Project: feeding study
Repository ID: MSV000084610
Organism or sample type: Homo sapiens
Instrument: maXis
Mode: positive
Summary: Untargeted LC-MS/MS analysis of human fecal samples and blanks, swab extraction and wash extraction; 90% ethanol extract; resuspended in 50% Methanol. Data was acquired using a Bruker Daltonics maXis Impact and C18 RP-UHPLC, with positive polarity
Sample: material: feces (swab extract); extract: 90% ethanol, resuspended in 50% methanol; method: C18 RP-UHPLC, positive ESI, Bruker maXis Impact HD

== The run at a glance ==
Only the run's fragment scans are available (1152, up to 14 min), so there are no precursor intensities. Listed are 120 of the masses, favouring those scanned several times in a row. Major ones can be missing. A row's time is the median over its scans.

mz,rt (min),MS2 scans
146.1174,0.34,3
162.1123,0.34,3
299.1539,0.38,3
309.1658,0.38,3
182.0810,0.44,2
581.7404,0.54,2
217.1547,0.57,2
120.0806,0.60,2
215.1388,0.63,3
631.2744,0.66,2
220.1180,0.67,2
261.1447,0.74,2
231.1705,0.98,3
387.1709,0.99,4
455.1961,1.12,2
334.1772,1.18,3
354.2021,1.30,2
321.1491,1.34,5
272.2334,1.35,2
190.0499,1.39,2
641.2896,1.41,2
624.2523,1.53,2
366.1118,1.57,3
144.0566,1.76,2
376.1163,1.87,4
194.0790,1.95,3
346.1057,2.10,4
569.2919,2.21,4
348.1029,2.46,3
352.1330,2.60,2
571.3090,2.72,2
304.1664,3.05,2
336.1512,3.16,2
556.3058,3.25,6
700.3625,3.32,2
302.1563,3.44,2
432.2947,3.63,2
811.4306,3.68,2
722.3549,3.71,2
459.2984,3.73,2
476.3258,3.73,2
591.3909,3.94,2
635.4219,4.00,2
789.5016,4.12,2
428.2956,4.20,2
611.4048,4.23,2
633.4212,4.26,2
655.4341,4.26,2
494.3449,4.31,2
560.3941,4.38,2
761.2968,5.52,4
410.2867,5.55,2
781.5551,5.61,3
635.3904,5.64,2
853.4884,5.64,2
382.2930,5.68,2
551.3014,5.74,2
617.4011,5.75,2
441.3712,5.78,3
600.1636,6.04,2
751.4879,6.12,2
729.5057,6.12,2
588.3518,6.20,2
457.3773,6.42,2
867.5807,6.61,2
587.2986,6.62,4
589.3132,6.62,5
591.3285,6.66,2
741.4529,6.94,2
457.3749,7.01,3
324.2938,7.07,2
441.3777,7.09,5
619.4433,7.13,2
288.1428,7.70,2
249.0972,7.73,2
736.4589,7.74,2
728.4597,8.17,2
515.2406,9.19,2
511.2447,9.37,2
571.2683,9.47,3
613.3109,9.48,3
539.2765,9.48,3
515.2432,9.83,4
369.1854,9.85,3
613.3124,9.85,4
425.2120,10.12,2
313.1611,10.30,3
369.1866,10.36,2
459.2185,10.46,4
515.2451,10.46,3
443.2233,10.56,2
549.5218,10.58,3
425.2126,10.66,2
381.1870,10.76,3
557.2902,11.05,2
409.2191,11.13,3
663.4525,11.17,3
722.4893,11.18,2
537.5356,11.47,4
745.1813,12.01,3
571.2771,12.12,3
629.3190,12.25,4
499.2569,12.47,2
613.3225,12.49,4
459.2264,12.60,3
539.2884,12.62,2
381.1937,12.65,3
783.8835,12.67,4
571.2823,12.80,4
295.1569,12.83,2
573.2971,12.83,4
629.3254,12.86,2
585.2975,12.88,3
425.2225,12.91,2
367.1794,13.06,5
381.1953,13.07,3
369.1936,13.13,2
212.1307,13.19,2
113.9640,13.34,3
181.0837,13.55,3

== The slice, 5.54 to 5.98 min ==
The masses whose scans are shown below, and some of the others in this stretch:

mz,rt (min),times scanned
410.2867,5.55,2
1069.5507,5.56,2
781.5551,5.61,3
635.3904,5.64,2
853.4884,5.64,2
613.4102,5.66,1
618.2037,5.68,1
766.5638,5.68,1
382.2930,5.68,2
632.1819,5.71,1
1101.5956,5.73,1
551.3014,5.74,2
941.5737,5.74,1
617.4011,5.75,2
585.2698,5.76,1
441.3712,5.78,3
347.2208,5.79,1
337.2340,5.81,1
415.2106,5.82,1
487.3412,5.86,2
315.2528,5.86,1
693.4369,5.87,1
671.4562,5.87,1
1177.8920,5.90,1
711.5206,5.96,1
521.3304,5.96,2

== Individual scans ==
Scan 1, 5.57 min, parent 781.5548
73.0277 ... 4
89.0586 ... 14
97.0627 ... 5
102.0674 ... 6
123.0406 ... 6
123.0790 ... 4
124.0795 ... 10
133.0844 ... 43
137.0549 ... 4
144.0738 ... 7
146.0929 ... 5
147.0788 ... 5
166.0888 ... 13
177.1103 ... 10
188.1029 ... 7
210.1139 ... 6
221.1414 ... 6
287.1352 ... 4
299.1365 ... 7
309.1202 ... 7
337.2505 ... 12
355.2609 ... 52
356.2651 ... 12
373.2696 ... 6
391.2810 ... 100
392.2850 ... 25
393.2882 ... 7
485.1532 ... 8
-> Composition C48H77O8+; not identified further. This scan alone may not settle the call. Confidence 0.93.
Annotated peaks:
73.0277 = C3H5O2+
123.0790 = C8H11O+
147.0788 = C10H11O+
337.2505 = C24H33O+
355.2609 = C24H35O2+
373.2696 = C24H37O3+
391.2810 = C24H39O4+

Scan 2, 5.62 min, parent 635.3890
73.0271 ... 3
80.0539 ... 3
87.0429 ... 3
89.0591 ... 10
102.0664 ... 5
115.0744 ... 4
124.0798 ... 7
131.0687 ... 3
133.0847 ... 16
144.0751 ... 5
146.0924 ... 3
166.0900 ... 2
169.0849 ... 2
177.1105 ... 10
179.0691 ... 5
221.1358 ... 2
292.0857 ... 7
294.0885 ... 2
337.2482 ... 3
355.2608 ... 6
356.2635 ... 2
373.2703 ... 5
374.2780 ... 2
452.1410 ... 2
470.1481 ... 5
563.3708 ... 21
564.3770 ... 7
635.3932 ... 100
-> Small ions: 89.0591 C4H9O2+, 87.0429 C4H7O2+, 73.0271 C3H5O2+. No confident formula. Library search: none.

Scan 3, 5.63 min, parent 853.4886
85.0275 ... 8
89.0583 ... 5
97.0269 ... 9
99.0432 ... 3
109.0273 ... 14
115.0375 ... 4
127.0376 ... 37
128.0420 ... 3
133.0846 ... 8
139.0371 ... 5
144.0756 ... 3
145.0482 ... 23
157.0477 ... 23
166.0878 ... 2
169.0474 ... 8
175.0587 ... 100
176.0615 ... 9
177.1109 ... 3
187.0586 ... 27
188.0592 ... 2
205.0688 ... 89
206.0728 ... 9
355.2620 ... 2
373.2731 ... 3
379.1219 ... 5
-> Composition C45H73O15+; not identified further. Confidence 0.97.
Annotated peaks:
85.0275 = C4H5O2+
89.0583 = C4H9O2+
97.0269 = C5H5O2+
109.0273 = C6H5O2+
127.0376 = C6H7O3+
133.0846 = C6H13O3+
139.0371 = C7H7O3+
145.0482 = C6H9O4+
157.0477 = C7H9O4+
169.0474 = C8H9O4+
175.0587 = C7H11O5+
187.0586 = C8H11O5+
205.0688 = C8H13O6+
379.1219 = C15H23O11+

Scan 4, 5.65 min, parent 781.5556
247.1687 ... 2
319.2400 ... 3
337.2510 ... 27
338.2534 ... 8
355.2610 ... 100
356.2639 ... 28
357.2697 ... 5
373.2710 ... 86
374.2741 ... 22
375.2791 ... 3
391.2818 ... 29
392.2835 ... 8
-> Composition C48H77O8+; not identified further. Confidence 1.00.
Annotated peaks:
337.2510 = C24H33O+
355.2610 = C24H35O2+
373.2710 = C24H37O3+
391.2818 = C24H39O4+

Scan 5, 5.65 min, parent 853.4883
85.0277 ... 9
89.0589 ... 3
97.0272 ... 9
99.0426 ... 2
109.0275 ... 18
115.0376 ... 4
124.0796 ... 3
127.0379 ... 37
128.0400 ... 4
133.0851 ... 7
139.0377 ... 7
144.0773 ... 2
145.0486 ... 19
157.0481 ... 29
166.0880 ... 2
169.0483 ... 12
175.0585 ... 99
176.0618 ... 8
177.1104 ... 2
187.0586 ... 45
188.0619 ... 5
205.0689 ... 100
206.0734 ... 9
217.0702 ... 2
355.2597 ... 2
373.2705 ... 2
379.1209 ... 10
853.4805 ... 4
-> Composition C45H73O15+; not identified further. Confidence 0.97.
Annotated peaks:
85.0277 = C4H5O2+
97.0272 = C5H5O2+
109.0275 = C6H5O2+
127.0379 = C6H7O3+
133.0851 = C6H13O3+
139.0377 = C7H7O3+
145.0486 = C6H9O4+
157.0481 = C7H9O4+
169.0483 = C8H9O4+
175.0585 = C7H11O5+
187.0586 = C8H11O5+
205.0689 = C8H13O6+

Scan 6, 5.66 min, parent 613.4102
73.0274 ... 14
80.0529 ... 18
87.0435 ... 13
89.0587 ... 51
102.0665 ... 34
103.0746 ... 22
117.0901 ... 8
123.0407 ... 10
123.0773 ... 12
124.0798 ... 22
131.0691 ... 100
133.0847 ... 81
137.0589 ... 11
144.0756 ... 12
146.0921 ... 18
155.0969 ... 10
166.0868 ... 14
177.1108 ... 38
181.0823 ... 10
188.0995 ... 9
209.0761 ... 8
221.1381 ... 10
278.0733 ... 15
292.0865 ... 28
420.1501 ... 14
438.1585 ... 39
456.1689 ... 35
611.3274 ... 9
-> Small ions: 89.0587 C4H9O2+, 87.0435 C4H7O2+, 73.0274 C3H5O2+. No confident formula. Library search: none.

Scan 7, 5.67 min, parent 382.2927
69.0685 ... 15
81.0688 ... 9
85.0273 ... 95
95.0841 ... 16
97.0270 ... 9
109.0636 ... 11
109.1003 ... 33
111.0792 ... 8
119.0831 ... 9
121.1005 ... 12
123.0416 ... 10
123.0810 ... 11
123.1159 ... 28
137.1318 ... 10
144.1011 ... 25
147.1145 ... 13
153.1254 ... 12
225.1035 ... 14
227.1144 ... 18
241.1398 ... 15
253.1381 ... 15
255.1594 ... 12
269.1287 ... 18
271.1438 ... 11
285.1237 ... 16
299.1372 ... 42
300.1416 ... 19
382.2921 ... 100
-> Ion formula probably C22H40NO4+. Confidence 0.88.
Annotated peaks:
69.0685 = C5H9+
81.0688 = C6H9+
85.0273 = C4H5O2+
95.0841 = C7H11+
97.0270 = C5H5O2+
109.0636 = C7H9O+
109.1003 = C8H13+
111.0792 = C7H11O+
121.1005 = C9H13+
123.0810 = C8H11O+
123.1159 = C9H15+
137.1318 = C10H17+
144.1011 = C7H14NO2+
153.1254 = C10H17O+
255.1594 = C14H23O4+
382.2921 = precursor

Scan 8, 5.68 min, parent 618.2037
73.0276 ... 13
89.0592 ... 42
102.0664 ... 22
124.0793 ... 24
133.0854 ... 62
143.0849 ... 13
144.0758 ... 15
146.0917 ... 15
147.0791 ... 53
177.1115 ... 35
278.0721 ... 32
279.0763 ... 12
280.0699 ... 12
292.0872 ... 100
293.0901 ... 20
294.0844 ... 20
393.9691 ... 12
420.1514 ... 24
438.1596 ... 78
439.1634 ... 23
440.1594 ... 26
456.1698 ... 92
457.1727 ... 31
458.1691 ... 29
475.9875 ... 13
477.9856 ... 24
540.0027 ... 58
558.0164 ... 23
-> Small ions: 89.0592 C4H9O2+, 73.0276 C3H5O2+. Formula candidates: C26H36NO16+ 0.44. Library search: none.

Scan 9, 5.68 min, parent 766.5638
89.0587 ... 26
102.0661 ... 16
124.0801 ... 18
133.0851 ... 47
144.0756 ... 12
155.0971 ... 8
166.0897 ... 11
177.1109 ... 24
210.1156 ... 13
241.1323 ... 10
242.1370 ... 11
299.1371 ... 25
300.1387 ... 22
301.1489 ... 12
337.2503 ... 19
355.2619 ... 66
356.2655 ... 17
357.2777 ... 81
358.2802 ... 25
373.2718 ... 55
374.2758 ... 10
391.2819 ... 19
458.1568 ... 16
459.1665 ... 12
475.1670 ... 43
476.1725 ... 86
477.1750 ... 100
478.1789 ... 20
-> Small ions: 89.0587 C4H9O2+. No confident formula. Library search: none.

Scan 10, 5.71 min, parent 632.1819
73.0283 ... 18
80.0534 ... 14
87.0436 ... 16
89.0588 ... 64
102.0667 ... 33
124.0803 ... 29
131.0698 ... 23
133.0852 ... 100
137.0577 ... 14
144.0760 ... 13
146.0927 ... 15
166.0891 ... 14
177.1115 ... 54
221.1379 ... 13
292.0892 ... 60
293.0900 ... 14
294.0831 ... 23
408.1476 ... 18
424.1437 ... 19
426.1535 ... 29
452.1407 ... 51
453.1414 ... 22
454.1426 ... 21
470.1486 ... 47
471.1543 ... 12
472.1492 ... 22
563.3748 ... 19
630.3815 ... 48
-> Small ions: 89.0588 C4H9O2+, 87.0436 C4H7O2+, 73.0283 C3H5O2+. Formula candidates: C26H34NO17+ 0.41. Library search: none.

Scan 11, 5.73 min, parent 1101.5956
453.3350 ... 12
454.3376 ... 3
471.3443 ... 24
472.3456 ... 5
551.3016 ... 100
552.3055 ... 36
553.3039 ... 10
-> Ion formula probably C60H93O14S2+. Some main peaks are unassigned, so the spectrum may be mixed.

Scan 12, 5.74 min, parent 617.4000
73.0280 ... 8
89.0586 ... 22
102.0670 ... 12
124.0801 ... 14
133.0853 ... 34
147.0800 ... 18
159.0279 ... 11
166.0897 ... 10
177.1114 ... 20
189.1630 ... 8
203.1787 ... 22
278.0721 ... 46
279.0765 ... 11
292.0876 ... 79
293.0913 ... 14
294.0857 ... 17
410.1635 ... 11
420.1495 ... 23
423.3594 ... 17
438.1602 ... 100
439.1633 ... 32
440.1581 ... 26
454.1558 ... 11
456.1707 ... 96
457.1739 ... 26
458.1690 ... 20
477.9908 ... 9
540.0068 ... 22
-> Small ions: 89.0586 C4H9O2+, 73.0280 C3H5O2+. No confident formula. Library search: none.

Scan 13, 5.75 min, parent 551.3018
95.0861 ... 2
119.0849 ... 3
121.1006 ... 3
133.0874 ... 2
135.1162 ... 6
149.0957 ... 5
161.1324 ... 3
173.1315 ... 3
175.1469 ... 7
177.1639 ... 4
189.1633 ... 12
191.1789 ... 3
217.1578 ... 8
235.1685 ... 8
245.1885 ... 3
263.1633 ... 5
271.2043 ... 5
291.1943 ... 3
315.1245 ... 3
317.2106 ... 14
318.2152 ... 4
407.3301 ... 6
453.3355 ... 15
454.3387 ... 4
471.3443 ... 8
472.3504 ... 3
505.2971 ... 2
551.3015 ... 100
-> Ion C30H47O7S+, likely [M+H]+ of C30H46O7S; structure open. Confidence 0.99. Likely class: Prenol lipids.
Annotated peaks:
95.0861 = C7H11+
119.0849 = C9H11+
121.1006 = C9H13+
135.1162 = C10H15+
149.0957 = C10H13O+
161.1324 = C12H17+
173.1315 = C13H17+
175.1469 = C13H19+
177.1639 = C13H21+
189.1633 = C14H21+
191.1789 = C14H23+
217.1578 = C15H21O+
235.1685 = C15H23O2+
245.1885 = C17H25O+
263.1633 = C16H23O3+
271.2043 = C19H27O+
291.1943 = C18H27O3+
453.3355 = C30H45O3+ (loss of H2O4S)
471.3443 = C30H47O4+ (loss of SO3)
505.2971 = C29H45O5S+ (loss of CH2O2)
551.3015 = precursor
Candidates for C30H46O7S [M+H]+, with the chance of each:
0.20 CC1(C(=O)O)CCC2(C)CCC3(C)C(=CC(=O)C4C5(C)CCC(OS(=O)(=O)O)C(C)(C)C5CCC43C)C2C1 (in silico)
0.80 none of these

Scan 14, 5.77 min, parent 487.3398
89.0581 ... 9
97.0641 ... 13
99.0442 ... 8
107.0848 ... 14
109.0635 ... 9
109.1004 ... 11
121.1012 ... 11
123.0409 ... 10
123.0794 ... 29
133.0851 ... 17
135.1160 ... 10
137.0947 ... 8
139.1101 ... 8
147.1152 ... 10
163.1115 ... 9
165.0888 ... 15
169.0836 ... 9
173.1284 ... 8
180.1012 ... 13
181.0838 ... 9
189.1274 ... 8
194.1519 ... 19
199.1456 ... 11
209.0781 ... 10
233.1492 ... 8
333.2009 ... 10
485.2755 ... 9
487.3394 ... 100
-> Ion C30H47O5+, likely [M+H]+ of C30H46O5; structure open. Confidence 0.85. Likely class: Prenol lipids. This scan alone may not settle the call.
Annotated peaks:
97.0641 = C6H9O+
99.0442 = C5H7O2+
107.0848 = C8H11+
109.0635 = C7H9O+
109.1004 = C8H13+
121.1012 = C9H13+
123.0794 = C8H11O+
135.1160 = C10H15+
137.0947 = C9H13O+
139.1101 = C9H15O+
147.1152 = C11H15+
163.1115 = C11H15O+
165.0888 = C10H13O2+
169.0836 = C9H13O3+
181.0838 = C10H13O3+
189.1274 = C13H17O+
199.1456 = C15H19+
209.0781 = C11H13O4+
487.3394 = precursor

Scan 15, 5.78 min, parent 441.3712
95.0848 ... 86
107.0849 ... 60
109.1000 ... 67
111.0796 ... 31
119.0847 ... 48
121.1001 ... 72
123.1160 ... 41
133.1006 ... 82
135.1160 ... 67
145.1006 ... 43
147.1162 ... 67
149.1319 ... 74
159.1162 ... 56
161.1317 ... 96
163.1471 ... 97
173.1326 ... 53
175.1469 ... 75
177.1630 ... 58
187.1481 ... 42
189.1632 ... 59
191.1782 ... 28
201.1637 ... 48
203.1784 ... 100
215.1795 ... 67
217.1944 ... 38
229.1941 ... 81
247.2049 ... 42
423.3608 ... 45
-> [M+H]+ of Soyaspongenol C (C30H48O2); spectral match. CC1(C)C=CC2(C)CCC3(C)C(=CCC4C5(C)CCC(O)C(C)(CO)C5CCC43C)C2C1. Compound class: Prenol lipids.
Annotated peaks:
95.0848 = C7H11+
107.0849 = C8H11+
109.1000 = C8H13+
111.0796 = C7H11O+
119.0847 = C9H11+
121.1001 = C9H13+
123.1160 = C9H15+
133.1006 = C10H13+
135.1160 = C10H15+
145.1006 = C11H13+
147.1162 = C11H15+
149.1319 = C11H17+
159.1162 = C12H15+
161.1317 = C12H17+
163.1471 = C12H19+
173.1326 = C13H17+
175.1469 = C13H19+
177.1630 = C13H21+
187.1481 = C14H19+
189.1632 = C14H21+
191.1782 = C14H23+
201.1637 = C15H21+
203.1784 = C15H23+
215.1795 = C16H23+
217.1944 = C16H25+
229.1941 = C17H25+
247.2049 = C17H27O+
423.3608 = C30H47O+ (loss of H2O)

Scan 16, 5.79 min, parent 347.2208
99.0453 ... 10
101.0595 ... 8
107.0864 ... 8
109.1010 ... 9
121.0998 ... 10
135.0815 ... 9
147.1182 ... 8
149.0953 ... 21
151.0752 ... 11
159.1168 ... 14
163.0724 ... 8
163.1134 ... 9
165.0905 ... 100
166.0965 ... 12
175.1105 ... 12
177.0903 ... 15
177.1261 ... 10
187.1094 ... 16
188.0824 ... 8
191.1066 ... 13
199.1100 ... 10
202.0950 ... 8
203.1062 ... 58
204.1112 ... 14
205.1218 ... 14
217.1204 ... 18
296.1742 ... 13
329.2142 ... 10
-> Ion C21H31O4+, likely [M+H]+ of C21H30O4; structure open. Confidence 0.92.
Annotated peaks:
99.0453 = C5H7O2+
101.0595 = C5H9O2+
107.0864 = C8H11+
109.1010 = C8H13+
121.0998 = C9H13+
135.0815 = C9H11O+
147.1182 = C11H15+
149.0953 = C10H13O+
151.0752 = C9H11O2+
159.1168 = C12H15+
163.1134 = C11H15O+
165.0905 = C10H13O2+
175.1105 = C12H15O+
177.0903 = C11H13O2+
177.1261 = C12H17O+
187.1094 = C13H15O+
191.1066 = C12H15O2+
199.1100 = C14H15O+
203.1062 = C13H15O2+
205.1218 = C13H17O2+
217.1204 = C14H17O2+
329.2142 = C21H29O3+ (loss of H2O)
Candidates for C21H30O4 [M+H]+, with the chance of each:
0.13 Cc1c(C)c2c(c(C)c1O)C=CC(C)(CCCC(C)CCC(=O)O)O2 (in silico)
0.87 none of these

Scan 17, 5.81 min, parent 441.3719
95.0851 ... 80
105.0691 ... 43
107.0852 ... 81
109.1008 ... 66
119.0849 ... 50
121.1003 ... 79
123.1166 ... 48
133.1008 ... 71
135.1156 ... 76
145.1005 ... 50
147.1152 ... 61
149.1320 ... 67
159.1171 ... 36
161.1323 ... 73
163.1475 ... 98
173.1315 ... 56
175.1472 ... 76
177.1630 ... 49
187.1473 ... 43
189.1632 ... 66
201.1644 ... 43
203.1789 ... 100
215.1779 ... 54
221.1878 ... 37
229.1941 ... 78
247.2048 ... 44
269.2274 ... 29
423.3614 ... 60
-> Composition C30H49O2+; not identified further. Confidence 1.00.
Annotated peaks:
95.0851 = C7H11+
105.0691 = C8H9+
107.0852 = C8H11+
109.1008 = C8H13+
119.0849 = C9H11+
121.1003 = C9H13+
123.1166 = C9H15+
133.1008 = C10H13+
135.1156 = C10H15+
145.1005 = C11H13+
147.1152 = C11H15+
149.1320 = C11H17+
159.1171 = C12H15+
161.1323 = C12H17+
163.1475 = C12H19+
173.1315 = C13H17+
175.1472 = C13H19+
177.1630 = C13H21+
187.1473 = C14H19+
189.1632 = C14H21+
201.1644 = C15H21+
203.1789 = C15H23+
215.1779 = C16H23+
221.1878 = C15H25O+
229.1941 = C17H25+
247.2048 = C17H27O+
269.2274 = C20H29+
423.3614 = C30H47O+ (loss of H2O)

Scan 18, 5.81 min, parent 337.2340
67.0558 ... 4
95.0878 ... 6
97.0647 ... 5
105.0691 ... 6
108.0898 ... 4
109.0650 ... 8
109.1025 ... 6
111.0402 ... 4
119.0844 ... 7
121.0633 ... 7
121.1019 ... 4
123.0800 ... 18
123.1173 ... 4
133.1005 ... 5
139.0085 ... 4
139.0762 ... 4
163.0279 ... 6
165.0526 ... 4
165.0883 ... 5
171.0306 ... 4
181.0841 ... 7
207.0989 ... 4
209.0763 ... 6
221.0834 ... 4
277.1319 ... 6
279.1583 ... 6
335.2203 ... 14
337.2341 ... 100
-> Ion C18H34NaO4+, likely [M+Na]+ of C18H34O4; structure open. This ion alone may not settle the call. Confidence 0.82.
Annotated peaks:
67.0558 = C5H7+
97.0647 = C6H9O+
109.0650 = C7H9O+
109.1025 = C8H13+
111.0402 = C4H8NaO2+
121.1019 = C9H13+
123.0800 = C8H11O+
123.1173 = C9H15+
133.1005 = C10H13+
139.0762 = C8H11O2+
165.0883 = C8H14NaO2+
207.0989 = C10H16NaO3+
209.0763 = C9H14NaO4+
279.1583 = C14H24NaO4+ (loss of C4H10)
337.2341 = precursor

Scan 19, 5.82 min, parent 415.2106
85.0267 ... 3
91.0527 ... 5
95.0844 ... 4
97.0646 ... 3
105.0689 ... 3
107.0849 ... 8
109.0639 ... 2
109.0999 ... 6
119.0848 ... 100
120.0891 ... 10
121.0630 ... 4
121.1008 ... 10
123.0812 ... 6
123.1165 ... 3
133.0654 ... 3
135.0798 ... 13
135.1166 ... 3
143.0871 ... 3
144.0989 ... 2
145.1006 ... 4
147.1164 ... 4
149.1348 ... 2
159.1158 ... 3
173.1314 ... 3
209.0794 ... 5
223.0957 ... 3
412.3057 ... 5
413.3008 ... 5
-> Ion formula probably C22H32NaO6+. Confidence 0.52.
Annotated peaks:
107.0849 = C8H11+
121.1008 = C9H13+
123.0812 = C8H11O+
135.0798 = C9H11O+
Candidates for C22H32O6 [M+Na]+, with the chance of each:
0.24 CC(=O)OC1(C)C(OC(=O)C2(C)OC2C)CCC2(C)CC(=O)C(=C(C)C)CC21
0.76 none of these

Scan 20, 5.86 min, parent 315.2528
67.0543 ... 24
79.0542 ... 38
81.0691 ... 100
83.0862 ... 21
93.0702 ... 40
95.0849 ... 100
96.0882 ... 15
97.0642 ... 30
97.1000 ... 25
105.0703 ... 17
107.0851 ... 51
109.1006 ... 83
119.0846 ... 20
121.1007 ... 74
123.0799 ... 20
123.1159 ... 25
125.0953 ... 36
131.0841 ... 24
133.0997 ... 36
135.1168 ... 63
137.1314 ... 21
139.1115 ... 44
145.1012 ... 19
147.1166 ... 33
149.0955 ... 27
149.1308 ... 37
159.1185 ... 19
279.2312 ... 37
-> Elutes with scan 18, and together they fit one molecule, C18H34O4, as [M+Na]+ there and [M+H]+ here. So this ion is probably C18H35O4+.
Annotated peaks:
67.0543 = C5H7+
79.0542 = C6H7+
81.0691 = C6H9+
83.0862 = C6H11+
93.0702 = C7H9+
95.0849 = C7H11+
97.0642 = C6H9O+
97.1000 = C7H13+
105.0703 = C8H9+
107.0851 = C8H11+
109.1006 = C8H13+
119.0846 = C9H11+
121.1007 = C9H13+
123.0799 = C8H11O+
123.1159 = C9H15+
125.0953 = C8H13O+
131.0841 = C10H11+
133.0997 = C10H13+
135.1168 = C10H15+
137.1314 = C10H17+
139.1115 = C9H15O+
145.1012 = C11H13+
147.1166 = C11H15+
149.0955 = C10H13O+
149.1308 = C11H17+
279.2312 = C18H31O2+ (loss of 2 H2O)
Candidates for C18H34O4 [M+H]+, with the chance of each:
0.11 18-hydroxy-(9,10)-epoxy-octadecanoate, O=C(O)CCCCCCCC1OC1CCCCCCCCO
0.89 none of these

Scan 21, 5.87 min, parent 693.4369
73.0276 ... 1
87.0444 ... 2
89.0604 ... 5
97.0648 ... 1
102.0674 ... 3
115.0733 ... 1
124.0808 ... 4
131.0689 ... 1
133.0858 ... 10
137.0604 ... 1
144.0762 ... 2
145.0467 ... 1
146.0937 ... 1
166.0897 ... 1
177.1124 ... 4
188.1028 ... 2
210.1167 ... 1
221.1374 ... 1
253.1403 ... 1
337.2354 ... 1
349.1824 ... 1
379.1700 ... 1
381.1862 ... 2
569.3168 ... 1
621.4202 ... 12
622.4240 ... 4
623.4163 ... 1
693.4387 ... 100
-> Ion C42H61O8+, likely [2M+H]+ of C21H30O4; structure open. This ion alone may not settle the call. Confidence 0.74.
Annotated peaks:
73.0276 = C3H5O2+
87.0444 = C4H7O2+
97.0648 = C6H9O+
115.0733 = C6H11O2+
131.0689 = C6H11O3+
137.0604 = C8H9O2+
253.1403 = C14H21O4+
337.2354 = C20H33O4+
379.1700 = C27H23O2+
569.3168 = C33H45O8+
621.4202 = C39H57O6+ (loss of C3H4O2)
693.4387 = precursor

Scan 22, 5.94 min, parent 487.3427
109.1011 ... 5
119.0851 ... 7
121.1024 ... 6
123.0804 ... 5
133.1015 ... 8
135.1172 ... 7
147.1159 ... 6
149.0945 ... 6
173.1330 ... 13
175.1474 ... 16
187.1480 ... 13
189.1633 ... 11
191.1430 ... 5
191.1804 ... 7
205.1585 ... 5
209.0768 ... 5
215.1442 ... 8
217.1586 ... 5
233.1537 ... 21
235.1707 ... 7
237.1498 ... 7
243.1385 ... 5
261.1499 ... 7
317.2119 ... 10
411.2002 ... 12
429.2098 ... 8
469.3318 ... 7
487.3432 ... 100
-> Ion C30H47O5+, likely [M+H]+ of C30H46O5; structure open. Confidence 0.96.
Annotated peaks:
109.1011 = C8H13+
119.0851 = C9H11+
121.1024 = C9H13+
123.0804 = C8H11O+
133.1015 = C10H13+
135.1172 = C10H15+
147.1159 = C11H15+
149.0945 = C10H13O+
173.1330 = C13H17+
175.1474 = C13H19+
187.1480 = C14H19+
189.1633 = C14H21+
191.1430 = C13H19O+
191.1804 = C14H23+
205.1585 = C14H21O+
215.1442 = C15H19O+
217.1586 = C15H21O+
233.1537 = C15H21O2+
235.1707 = C15H23O2+
237.1498 = C14H21O3+
243.1385 = C16H19O2+
261.1499 = C16H21O3+
317.2119 = C20H29O3+
469.3318 = C30H45O4+ (loss of H2O)
487.3432 = precursor

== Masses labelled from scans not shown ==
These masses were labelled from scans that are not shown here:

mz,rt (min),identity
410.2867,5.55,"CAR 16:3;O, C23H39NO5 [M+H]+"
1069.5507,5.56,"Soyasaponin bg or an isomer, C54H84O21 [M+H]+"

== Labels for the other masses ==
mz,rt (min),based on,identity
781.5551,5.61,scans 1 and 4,probably C48H77O8+
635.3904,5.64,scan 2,no label
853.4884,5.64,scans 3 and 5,C45H73O15+
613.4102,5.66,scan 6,no label
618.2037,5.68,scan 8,no label
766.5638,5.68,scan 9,no label
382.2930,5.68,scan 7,tentatively C22H40NO4+
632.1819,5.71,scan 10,no label
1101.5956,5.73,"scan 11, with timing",probably [2M+H]+ of the molecule that gives 551.3014 (C30H46O7S)
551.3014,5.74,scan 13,probably C30H46O7S [M+H]+
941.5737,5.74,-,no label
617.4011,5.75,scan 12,no label
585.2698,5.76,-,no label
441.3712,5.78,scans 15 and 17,"putatively Soyaspongenol C, C30H48O2 [M+H]+"
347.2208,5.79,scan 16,probably C21H30O4 [M+H]+
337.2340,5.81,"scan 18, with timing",probably [M+Na]+ of the molecule that gives 315.2528 (C18H34O4)
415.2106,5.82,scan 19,tentatively C22H32NaO6+
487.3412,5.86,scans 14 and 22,probably C30H46O5 [M+H]+
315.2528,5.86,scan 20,probably C18H34O4 [M+H]+
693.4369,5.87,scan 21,probably C21H30O4 [2M+H]+
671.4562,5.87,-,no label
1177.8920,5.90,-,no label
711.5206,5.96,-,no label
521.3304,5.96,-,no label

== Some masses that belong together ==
- At 5.74 min, 2 masses probably come from one molecule, C30H46O7S: 551.3014 [M+H]+ and 1101.5956 [2M+H]+.
- At 5.86 min, 2 masses probably come from one molecule, C18H34O4: 315.2528 [M+H]+ and 337.2340 [M+Na]+.